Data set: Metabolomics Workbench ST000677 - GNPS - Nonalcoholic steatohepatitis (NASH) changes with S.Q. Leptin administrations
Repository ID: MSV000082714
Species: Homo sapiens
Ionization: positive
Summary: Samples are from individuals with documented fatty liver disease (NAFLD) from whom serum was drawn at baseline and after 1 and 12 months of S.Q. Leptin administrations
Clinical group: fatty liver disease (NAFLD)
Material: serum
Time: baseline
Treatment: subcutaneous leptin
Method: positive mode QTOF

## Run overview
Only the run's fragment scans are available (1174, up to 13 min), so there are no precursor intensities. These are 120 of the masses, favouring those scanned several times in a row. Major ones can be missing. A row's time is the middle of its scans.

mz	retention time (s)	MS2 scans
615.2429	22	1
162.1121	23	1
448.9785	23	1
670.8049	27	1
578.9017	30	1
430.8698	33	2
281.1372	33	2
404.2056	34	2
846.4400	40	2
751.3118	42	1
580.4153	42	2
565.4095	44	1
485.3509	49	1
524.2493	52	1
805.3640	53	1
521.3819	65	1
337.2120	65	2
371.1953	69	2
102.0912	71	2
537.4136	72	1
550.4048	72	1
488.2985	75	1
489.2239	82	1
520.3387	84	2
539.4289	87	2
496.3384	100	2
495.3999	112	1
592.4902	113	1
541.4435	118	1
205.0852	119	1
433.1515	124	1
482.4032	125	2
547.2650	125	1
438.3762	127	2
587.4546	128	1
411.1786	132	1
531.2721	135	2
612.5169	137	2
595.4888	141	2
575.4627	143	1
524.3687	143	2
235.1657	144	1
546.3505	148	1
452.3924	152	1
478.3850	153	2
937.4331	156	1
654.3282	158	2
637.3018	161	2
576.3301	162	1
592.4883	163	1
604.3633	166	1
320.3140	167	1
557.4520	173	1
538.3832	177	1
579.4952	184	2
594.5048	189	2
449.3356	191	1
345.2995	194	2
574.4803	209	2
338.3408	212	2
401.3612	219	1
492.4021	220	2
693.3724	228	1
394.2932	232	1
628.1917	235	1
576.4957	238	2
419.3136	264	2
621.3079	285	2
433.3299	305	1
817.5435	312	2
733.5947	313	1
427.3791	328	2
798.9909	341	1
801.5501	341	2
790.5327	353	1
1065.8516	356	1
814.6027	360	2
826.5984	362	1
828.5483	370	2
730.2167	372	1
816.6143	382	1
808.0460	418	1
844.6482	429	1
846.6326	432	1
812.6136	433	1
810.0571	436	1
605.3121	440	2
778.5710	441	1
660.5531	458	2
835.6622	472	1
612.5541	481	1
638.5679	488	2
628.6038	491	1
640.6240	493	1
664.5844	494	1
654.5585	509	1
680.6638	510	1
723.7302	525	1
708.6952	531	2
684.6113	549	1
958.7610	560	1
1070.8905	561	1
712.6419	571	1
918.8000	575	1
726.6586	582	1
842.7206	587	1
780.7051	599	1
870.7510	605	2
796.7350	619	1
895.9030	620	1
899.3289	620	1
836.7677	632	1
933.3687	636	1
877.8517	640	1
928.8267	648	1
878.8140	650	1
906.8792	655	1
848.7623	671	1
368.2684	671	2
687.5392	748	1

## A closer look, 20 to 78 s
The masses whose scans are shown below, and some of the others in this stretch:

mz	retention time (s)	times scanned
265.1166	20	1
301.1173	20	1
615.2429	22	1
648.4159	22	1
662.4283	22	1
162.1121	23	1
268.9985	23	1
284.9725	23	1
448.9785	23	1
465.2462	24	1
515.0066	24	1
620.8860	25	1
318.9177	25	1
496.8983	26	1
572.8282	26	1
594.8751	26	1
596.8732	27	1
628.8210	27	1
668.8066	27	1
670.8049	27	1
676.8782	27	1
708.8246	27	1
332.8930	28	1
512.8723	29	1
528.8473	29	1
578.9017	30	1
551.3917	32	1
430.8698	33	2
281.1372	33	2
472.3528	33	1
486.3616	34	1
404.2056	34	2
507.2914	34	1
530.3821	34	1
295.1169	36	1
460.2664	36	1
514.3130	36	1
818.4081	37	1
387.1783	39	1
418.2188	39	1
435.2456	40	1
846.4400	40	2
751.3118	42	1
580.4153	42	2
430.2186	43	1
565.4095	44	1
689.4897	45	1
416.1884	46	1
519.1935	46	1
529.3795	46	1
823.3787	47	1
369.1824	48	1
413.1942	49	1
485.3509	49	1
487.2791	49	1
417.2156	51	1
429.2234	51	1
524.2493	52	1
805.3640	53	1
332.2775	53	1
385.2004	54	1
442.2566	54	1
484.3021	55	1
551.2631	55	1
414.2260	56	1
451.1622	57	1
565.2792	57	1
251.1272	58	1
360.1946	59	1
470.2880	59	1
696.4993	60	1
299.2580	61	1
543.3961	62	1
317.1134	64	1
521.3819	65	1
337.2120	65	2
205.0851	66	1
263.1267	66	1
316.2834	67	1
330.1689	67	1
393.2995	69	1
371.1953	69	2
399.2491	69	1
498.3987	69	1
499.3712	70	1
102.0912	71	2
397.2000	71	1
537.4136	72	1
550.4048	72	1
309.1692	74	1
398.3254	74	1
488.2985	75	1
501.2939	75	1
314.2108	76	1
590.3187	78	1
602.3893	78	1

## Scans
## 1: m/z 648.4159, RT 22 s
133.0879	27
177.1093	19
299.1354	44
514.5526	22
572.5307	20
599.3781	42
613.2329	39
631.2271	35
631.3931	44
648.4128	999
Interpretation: Neutral losses: NH3 to 631.3931.

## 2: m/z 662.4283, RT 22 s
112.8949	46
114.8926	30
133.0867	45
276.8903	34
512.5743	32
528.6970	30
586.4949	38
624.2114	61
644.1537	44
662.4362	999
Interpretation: Small ions: 133.0867 C6H13O3+. Commonly read as 133.0867 (polyethylene glycol unit), though other structures fit.

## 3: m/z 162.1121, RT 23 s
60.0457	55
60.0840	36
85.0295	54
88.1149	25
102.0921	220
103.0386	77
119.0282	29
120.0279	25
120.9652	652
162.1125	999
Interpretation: Composition C7H16NO3+; not identified further.

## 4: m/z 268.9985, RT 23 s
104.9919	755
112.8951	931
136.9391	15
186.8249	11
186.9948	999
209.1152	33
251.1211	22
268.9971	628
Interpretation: Likely salt cluster ion: C6H9O6Na4+. Confidence 0.89.

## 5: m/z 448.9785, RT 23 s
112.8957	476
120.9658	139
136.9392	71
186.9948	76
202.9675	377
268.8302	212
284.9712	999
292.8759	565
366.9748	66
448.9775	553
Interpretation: Reads as inorganic or metal-containing ion. Confidence 0.80.

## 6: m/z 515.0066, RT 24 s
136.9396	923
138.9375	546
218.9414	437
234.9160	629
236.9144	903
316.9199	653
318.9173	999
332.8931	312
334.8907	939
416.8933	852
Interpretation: Reads as inorganic or metal-containing ion. Confidence 0.80.

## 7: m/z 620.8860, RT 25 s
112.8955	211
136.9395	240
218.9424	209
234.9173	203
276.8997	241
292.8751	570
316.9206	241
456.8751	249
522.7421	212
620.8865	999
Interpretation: Reads as inorganic or metal-containing ion. Confidence 0.80.

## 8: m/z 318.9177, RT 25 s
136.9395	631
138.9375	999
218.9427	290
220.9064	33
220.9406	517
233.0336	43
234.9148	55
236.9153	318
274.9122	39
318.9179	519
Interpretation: Reads as inorganic or metal-containing ion. Confidence 0.80.

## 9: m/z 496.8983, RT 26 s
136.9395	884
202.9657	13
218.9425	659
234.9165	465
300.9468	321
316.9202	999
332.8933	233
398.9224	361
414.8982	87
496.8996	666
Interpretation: Reads as inorganic or metal-containing ion. Confidence 0.80.

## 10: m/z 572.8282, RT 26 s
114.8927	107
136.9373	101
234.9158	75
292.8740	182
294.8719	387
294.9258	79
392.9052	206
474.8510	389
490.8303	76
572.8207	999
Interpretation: Reads as inorganic or metal-containing ion. Confidence 0.80.

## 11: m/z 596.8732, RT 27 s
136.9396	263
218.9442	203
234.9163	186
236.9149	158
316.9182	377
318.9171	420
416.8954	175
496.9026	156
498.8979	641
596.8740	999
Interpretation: Reads as inorganic or metal-containing ion. Confidence 0.80.

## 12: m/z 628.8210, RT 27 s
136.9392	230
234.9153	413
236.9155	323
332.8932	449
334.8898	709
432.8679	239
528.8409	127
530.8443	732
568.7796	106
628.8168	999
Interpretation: Reads as inorganic or metal-containing ion. Confidence 0.80.

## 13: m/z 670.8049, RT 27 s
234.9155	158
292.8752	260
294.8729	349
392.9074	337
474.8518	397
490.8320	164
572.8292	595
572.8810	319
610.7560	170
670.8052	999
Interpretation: Reads as inorganic or metal-containing ion. Confidence 0.80.

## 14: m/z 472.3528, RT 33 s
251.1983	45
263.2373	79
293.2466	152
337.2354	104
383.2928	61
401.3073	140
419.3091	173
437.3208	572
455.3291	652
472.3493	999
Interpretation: Neutral losses: NH3 to 455.3291. Ranked ion formulas (unconfirmed): C25H50N3O3S+, score 0.11.

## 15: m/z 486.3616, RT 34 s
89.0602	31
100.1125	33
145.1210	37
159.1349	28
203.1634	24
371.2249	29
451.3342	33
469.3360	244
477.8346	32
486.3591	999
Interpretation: Neutral losses: NH3 to 469.3360. Small ions: 100.1125 C6H14N+, 89.0602 C4H9O2+.

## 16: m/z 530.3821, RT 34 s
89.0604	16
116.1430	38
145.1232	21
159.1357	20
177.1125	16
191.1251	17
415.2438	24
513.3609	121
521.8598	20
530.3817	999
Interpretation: Small ions: 116.1430 C7H18N+, 89.0604 C4H9O2+.

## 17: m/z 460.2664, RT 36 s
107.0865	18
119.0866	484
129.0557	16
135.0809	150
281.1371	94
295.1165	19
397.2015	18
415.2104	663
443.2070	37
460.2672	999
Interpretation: Best ion formula, uncertain: C26H38NO6+. Confidence 0.59.
Annotated peaks:
135.0809 C9H11O+
281.1371 C15H21O5+
415.2104 C24H31O6+
460.2672 precursor

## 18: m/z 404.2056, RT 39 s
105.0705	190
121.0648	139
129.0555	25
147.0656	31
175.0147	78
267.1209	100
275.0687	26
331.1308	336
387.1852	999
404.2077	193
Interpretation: Best ion formula, uncertain: C22H30NO6+. Some main peaks are unassigned, so the spectrum may be mixed.

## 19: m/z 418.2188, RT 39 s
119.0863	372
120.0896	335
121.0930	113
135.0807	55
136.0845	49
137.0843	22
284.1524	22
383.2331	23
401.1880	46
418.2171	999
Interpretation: Small ions: 135.0807 C9H11O+, 119.0863 C9H11+.

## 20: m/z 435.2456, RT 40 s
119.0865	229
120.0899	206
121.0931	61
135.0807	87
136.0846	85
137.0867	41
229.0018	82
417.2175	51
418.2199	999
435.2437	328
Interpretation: Neutral losses: NH3 to 418.2199. Small ions: 135.0807 C9H11O+.

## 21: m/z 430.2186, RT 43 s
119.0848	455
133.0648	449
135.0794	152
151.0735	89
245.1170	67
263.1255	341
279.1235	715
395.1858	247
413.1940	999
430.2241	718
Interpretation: Neutral losses: NH3 to 413.1940. Small ions: 119.0848 C9H11+.

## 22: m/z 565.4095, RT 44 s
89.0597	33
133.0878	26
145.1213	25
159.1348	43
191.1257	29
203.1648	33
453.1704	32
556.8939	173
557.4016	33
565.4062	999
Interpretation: Small ions: 89.0597 C4H9O2+. Commonly read as 89.0597 (polyethylene glycol unit), though other structures fit.

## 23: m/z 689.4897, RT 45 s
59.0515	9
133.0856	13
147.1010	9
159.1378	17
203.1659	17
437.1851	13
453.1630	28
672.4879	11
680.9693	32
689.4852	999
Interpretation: Small ions: 159.1378 C9H19O2+.

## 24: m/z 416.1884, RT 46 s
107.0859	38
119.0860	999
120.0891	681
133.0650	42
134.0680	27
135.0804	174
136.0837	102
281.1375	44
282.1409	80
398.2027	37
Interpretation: Small ions: 135.0804 C9H11O+, 119.0860 C9H11+.

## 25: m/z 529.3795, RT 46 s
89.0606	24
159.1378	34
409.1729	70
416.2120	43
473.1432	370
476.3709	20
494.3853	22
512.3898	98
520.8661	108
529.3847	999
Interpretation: Small ions: 159.1378 C9H19O2+.

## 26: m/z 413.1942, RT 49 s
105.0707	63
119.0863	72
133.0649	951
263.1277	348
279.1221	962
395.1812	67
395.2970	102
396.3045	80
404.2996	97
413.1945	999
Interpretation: Ion C24H29O6+, likely [M+H]+ of C24H28O6; structure open. Confidence 0.87.
Annotated peaks:
105.0707 C8H9+
119.0863 C9H11+
133.0649 C9H9O+
263.1277 C15H19O4+
279.1221 C15H19O5+
413.1945 precursor

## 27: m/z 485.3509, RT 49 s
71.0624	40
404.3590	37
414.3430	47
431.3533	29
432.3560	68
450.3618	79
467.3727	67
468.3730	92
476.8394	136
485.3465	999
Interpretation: Unknown.

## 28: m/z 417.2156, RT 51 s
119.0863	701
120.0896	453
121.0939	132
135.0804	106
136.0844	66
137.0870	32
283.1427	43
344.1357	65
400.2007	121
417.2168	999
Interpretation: Ranked ion formulas (unconfirmed): C26H29N2O3+, score 0.77. The first would be C26H28N2O3 as [M+H]+. Assuming C26H29N2O3+: peaks explained: 283.1427 C17H19N2O2+, 135.0804 C9H11O+, 119.0863 C9H11+.

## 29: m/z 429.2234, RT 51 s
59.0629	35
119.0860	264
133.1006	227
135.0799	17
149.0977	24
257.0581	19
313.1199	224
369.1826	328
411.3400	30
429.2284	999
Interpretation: Small ions: 133.1006 C10H13+, 119.0860 C9H11+.

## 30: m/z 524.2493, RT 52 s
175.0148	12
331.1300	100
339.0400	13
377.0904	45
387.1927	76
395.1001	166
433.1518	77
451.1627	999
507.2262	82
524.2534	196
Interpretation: Unknown.

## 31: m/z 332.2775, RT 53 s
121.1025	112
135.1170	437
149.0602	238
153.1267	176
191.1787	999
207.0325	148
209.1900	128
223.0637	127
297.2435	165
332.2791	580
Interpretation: Composition C18H38NO4+; not identified further. This scan alone may not settle the call.

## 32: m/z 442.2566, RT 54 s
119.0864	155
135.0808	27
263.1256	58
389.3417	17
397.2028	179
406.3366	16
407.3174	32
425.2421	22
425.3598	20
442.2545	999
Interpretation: Small ions: 135.0808 C9H11O+.

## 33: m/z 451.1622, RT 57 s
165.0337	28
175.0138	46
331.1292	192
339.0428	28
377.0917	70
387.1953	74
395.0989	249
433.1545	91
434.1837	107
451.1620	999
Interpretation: Neutral losses: H2O to 433.1545.

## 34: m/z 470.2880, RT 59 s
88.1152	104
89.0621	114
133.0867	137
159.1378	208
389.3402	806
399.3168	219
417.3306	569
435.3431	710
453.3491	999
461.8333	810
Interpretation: Small ions: 159.1378 C9H19O2+, 133.0867 C6H13O3+.

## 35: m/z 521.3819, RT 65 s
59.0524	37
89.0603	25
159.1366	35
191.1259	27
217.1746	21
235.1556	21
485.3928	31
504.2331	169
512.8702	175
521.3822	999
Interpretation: Small ions: 89.0603 C4H9O2+.

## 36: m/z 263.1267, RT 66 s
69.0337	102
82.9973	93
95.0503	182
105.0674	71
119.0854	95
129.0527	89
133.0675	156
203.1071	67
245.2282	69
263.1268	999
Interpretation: Best ion formula, uncertain: C15H19O4+. This scan alone may not settle the call.

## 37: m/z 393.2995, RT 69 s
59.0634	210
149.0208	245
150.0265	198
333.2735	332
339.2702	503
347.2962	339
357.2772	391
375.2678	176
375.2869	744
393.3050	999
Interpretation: Neutral losses: CH2O2 to 347.2962, 3 H2O to 339.2702.

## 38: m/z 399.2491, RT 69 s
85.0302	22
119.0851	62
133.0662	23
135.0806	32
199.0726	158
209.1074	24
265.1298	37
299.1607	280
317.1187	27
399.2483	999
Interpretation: Likely Tri(butoxyethyl)phosphate, CCCCOCCOP(=O)(OCCOCCCC)OCCOCCCC or a close isomer (C18H39O7P, [M+H]+). Confidence 0.89. Class: Organic phosphoric acids and derivatives.
Annotated peaks:
119.0851 C9H11+
135.0806 C9H11O+
199.0726 C6H16O5P+
299.1607 C12H28O6P+
399.2483 precursor
Possible structures for C18H39O7P [M+H]+ (probability):
Tri(butoxyethyl)phosphate, CCCCOCCOP(=O)(OCCOCCCC)OCCOCCCC (0.53)
tris[1-(2-methylpropoxy)ethyl] phosphate, CC(C)COC(C)OP(=O)(OC(C)OCC(C)C)OC(C)OCC(C)C (0.12)
something else (0.35)

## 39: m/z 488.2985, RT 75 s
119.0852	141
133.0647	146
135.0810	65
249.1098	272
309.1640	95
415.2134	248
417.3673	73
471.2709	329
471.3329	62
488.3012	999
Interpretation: Small ions: 135.0810 C9H11O+, 119.0852 C9H11+.

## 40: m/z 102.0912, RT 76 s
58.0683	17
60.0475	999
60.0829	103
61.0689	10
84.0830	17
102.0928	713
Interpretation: Best ion formula, uncertain: C5H12NO+.

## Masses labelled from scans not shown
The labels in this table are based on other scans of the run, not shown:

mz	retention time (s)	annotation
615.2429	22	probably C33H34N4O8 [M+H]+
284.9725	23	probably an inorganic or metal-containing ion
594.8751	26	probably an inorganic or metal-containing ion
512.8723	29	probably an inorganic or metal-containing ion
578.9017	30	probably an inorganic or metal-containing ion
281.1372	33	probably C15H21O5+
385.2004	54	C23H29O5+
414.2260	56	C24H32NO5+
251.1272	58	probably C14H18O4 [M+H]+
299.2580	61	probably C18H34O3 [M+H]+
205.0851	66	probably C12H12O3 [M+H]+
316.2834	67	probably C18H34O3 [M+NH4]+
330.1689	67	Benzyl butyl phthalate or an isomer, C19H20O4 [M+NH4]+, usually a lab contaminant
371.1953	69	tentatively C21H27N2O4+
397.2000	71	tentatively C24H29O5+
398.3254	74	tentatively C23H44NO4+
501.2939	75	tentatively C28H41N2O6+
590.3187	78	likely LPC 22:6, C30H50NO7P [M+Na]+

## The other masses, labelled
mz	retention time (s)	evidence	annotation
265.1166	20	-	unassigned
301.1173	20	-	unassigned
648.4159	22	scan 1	unassigned
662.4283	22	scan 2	unassigned
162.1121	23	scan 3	probably C7H16NO3+
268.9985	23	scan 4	probably a salt cluster ion
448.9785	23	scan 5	probably an inorganic or metal-containing ion
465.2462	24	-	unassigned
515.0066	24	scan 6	probably an inorganic or metal-containing ion
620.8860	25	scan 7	probably an inorganic or metal-containing ion
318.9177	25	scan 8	probably an inorganic or metal-containing ion
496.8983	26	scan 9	probably an inorganic or metal-containing ion
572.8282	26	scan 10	probably an inorganic or metal-containing ion
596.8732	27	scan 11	probably an inorganic or metal-containing ion
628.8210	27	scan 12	probably an inorganic or metal-containing ion
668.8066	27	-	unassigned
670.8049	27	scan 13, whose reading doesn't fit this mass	unassigned
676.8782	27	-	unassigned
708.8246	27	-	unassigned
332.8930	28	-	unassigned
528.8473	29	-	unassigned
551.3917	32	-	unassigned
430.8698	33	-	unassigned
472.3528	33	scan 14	unassigned
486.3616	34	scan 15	unassigned
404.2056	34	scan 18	tentatively C22H30NO6+ (the spectrum may be mixed)
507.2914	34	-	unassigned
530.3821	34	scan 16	unassigned
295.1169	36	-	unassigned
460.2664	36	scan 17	tentatively C26H38NO6+
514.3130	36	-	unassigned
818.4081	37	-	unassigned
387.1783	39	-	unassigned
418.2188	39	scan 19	unassigned
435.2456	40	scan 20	unassigned
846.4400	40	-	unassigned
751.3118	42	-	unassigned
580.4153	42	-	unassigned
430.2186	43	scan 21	unassigned
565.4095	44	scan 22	unassigned
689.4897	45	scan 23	unassigned
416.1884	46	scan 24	unassigned
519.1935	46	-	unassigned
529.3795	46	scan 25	unassigned
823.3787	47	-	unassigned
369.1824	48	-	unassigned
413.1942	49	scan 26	probably C24H28O6 [M+H]+
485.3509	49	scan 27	unassigned
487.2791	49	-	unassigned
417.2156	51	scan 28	unassigned
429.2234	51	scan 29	unassigned
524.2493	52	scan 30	unassigned
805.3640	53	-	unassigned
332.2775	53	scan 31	probably C18H38NO4+
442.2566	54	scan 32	unassigned
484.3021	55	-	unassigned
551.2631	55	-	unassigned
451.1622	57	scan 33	unassigned
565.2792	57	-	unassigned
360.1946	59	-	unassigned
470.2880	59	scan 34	unassigned
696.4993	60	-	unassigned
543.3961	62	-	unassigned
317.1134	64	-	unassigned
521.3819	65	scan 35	unassigned
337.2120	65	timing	probably [M+K]+ of the molecule that gives 316.2834 (C18H34O3)
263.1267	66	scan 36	tentatively C15H19O4+
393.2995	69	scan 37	unassigned
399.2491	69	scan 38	likely Tri(butoxyethyl)phosphate or an isomer, C18H39O7P [M+H]+, usually a lab contaminant
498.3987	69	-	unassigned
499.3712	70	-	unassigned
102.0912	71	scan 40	tentatively C5H12NO+
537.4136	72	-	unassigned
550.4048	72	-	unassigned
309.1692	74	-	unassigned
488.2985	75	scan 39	unassigned
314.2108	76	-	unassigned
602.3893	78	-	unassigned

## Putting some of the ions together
- At 67 s, 2 masses probably come from one molecule, C18H34O3: 316.2834 [M+NH4]+ and 337.2120 [M+K]+.